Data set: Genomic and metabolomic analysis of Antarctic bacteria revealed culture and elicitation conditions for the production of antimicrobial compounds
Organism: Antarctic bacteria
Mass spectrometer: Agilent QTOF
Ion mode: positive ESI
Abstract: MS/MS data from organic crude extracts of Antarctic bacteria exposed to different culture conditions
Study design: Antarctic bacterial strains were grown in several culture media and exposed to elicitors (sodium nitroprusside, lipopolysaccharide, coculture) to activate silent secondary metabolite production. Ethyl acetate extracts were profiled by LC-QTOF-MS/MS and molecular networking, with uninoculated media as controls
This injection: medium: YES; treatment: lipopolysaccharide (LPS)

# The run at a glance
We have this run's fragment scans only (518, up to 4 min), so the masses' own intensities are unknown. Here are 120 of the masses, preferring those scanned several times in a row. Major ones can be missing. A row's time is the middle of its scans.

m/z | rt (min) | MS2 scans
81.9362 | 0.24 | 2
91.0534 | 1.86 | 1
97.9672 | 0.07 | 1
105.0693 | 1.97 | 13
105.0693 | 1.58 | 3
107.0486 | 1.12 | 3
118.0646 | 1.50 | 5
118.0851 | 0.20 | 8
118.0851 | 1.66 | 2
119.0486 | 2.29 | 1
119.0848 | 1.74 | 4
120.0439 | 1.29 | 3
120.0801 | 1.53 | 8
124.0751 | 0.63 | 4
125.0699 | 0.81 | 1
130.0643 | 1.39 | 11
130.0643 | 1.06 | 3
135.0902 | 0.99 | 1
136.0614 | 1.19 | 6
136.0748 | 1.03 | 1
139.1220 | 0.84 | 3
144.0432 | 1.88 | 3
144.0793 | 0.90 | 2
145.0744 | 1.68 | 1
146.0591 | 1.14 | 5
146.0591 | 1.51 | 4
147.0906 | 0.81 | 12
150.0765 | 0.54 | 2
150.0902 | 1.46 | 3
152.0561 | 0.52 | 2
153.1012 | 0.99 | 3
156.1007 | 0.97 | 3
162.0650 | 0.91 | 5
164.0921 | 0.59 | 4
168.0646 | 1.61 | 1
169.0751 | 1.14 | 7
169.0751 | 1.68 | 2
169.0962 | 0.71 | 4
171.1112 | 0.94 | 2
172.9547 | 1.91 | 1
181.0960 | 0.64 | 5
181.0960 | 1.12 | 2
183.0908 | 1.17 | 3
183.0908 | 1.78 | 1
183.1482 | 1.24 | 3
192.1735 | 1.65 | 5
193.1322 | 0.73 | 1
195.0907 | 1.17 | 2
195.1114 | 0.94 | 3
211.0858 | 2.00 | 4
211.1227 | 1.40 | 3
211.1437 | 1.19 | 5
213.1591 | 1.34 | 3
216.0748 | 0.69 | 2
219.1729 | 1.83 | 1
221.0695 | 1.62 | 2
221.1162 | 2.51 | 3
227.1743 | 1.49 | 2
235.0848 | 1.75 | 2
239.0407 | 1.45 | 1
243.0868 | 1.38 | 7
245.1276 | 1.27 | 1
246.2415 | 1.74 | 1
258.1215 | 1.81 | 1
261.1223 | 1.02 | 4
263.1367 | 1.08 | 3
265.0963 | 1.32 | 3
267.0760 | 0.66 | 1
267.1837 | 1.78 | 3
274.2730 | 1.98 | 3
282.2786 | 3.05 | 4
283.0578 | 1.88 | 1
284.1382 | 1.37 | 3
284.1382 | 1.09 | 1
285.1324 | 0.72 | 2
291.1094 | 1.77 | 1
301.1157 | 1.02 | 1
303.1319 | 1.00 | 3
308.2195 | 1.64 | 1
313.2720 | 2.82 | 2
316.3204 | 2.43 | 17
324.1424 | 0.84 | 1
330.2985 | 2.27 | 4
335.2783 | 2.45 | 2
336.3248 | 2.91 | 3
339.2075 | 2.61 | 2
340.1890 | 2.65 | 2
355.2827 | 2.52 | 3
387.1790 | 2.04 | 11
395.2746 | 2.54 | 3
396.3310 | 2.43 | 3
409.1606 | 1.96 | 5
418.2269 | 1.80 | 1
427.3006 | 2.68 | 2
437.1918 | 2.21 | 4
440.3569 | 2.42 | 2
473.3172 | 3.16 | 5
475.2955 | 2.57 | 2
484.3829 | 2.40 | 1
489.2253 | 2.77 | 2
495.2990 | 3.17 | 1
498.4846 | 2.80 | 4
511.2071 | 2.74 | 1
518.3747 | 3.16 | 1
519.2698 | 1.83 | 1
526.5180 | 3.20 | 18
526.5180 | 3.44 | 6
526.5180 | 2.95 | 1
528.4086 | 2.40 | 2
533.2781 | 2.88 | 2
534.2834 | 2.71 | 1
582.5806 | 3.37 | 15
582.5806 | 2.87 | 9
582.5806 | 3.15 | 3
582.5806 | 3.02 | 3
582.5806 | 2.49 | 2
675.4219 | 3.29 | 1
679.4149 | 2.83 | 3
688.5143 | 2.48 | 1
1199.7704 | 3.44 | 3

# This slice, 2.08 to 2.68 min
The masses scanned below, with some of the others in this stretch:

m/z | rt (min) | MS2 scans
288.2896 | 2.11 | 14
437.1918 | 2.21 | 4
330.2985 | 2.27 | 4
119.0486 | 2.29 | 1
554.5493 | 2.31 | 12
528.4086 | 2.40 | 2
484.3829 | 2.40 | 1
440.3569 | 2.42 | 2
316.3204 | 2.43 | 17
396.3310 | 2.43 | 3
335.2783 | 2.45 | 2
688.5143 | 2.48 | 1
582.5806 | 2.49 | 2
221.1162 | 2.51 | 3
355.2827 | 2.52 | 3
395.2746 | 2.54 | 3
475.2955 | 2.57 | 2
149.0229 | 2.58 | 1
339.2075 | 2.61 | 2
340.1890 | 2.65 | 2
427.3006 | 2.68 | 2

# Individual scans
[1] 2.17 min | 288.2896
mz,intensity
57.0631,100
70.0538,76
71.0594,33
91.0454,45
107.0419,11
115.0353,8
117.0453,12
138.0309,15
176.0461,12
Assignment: Ion formula C17H38NO2+; adduct and structure open. A better scan would help confirm this. Some main peaks are unassigned, so the spectrum may be mixed.

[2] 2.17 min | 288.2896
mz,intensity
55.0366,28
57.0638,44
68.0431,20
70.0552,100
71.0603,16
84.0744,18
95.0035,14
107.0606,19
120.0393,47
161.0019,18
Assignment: Ion formula C17H38NO2+; adduct and structure open. A better scan would help confirm this. Some main peaks are unassigned, so the spectrum may be mixed.

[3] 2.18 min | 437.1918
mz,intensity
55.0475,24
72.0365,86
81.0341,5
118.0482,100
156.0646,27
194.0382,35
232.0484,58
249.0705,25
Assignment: Tentative composition C24H30NaO6+. A better scan would help confirm this.

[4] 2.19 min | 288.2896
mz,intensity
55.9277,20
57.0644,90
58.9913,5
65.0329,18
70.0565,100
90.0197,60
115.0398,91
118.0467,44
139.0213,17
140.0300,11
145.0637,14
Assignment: Ion formula C17H38NO2+; adduct and structure open. A better scan would help confirm this. Some main peaks are unassigned, so the spectrum may be mixed.

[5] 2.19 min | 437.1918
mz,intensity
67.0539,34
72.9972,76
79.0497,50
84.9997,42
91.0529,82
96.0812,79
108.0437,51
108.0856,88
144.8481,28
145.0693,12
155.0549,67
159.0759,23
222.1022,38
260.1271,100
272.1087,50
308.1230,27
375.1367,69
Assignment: Tentative composition C24H30NaO6+. A better scan would help confirm this. Some main peaks are unassigned, so the spectrum may be mixed.

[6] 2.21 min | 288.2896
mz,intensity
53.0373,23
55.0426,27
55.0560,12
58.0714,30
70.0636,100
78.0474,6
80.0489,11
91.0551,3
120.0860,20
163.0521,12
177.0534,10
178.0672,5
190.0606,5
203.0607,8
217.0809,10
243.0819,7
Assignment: Ion formula C17H38NO2+; adduct and structure open. Class: Fatty Acyls. A better scan would help confirm this.
Peaks:
- 53.0373 = C4H5+

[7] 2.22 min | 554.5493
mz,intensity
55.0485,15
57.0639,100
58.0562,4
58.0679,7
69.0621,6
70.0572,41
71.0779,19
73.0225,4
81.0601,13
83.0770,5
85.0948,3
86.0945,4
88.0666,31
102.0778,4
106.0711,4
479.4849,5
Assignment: Tentative composition C35H72NO3+. A better scan would help confirm this. Some main peaks are unassigned, so the spectrum may be mixed.

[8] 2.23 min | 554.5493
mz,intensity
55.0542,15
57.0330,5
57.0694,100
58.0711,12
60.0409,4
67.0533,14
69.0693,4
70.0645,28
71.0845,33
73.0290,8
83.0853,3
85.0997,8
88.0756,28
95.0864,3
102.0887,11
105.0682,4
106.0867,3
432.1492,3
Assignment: Tentative composition C35H72NO3+.
Peaks:
- 55.0542 = C4H7+
- 57.0330 = C3H5O+
- 57.0694 = C4H9+
- 67.0533 = C5H7+
- 69.0693 = C5H9+
- 71.0845 = C5H11+
- 73.0290 = C3H5O2+
- 85.0997 = C6H13+

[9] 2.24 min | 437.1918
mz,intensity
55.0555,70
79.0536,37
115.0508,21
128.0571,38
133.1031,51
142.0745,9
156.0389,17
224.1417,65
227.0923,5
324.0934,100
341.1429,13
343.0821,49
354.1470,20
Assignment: Tentative composition C24H30NaO6+. A better scan would help confirm this.
Peaks:
- 55.0555 = C4H7+
- 79.0536 = C6H7+
- 227.0923 = C11H15O5+
Structure candidates for C24H30O6 [M+Na]+, most likely first:
- Eplerenone, COC(=O)C1CC2=CC(=O)CCC2(C)C23OC2CC2(C)C(CCC24CCC(=O)O4)C13: 24%
- not listed: 76%

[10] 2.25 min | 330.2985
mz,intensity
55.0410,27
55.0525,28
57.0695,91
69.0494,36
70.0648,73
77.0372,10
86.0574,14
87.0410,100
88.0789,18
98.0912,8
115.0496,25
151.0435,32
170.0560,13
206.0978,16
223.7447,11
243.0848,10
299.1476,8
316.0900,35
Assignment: Ion formula C19H40NO3+; adduct and structure open. A better scan would help confirm this. Some main peaks are unassigned, so the spectrum may be mixed.

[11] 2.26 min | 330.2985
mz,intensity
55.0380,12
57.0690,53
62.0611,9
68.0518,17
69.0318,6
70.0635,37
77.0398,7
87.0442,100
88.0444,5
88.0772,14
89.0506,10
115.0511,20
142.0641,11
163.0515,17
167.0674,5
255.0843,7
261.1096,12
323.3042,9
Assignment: Ion formula C19H40NO3+; adduct and structure open. A better scan would help confirm this.
Peaks:
- 57.0690 = C4H9+
- 62.0611 = C2H8NO+
- 69.0318 = C4H5O+
- 70.0635 = C4H8N+
- 77.0398 = C6H5+
- 87.0442 = C4H7O2+

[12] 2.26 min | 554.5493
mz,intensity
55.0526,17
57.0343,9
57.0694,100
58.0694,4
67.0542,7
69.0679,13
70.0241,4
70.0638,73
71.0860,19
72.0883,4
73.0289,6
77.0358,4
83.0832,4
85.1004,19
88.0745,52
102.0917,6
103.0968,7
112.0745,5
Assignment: Tentative composition C35H72NO3+.
Peaks:
- 55.0526 = C4H7+
- 57.0343 = C3H5O+
- 57.0694 = C4H9+
- 67.0542 = C5H7+
- 71.0860 = C5H11+
- 73.0289 = C3H5O2+
- 85.1004 = C6H13+

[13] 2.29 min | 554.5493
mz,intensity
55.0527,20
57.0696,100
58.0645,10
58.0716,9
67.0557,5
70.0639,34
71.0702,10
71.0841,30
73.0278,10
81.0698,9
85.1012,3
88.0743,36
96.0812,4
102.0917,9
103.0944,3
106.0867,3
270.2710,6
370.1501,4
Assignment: Tentative composition C35H72NO3+.
Peaks:
- 55.0527 = C4H7+
- 57.0696 = C4H9+
- 71.0841 = C5H11+
- 73.0278 = C3H5O2+
- 81.0698 = C6H9+

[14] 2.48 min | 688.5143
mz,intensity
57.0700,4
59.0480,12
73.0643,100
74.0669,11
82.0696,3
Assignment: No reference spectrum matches. Ranked ion formulas (unconfirmed): C41H70NO7+ 0.25. Low-mass fragments fit 59.0480 C3H7O+.

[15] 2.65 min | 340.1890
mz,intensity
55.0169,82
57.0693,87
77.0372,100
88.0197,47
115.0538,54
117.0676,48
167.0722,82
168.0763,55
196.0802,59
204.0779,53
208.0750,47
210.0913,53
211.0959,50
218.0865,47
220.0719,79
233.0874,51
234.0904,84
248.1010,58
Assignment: Tentative composition C21H26NO3+.

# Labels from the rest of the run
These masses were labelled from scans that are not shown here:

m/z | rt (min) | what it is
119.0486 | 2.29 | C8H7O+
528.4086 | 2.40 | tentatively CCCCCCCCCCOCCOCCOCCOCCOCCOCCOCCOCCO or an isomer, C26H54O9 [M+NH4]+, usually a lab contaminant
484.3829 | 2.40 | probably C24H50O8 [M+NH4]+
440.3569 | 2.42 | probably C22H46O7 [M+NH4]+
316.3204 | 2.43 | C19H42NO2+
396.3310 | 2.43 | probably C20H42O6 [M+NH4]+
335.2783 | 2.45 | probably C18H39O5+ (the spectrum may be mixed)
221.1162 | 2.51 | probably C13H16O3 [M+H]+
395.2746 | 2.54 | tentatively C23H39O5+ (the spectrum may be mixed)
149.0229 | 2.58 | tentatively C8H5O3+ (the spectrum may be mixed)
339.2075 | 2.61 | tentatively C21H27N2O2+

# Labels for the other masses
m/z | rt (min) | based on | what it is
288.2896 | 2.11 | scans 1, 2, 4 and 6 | probably C17H38NO2+ (the spectrum may be mixed)
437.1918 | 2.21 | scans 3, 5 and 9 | tentatively C24H30NaO6+
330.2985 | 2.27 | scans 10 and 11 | probably C19H40NO3+ (the spectrum may be mixed)
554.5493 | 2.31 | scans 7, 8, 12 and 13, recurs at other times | tentatively C35H72NO3+ (the spectrum may be mixed) (perhaps background, or a peak's tail)
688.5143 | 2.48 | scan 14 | unknown
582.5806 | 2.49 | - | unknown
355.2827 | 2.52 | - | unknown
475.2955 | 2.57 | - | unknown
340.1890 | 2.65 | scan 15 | tentatively C21H26NO3+
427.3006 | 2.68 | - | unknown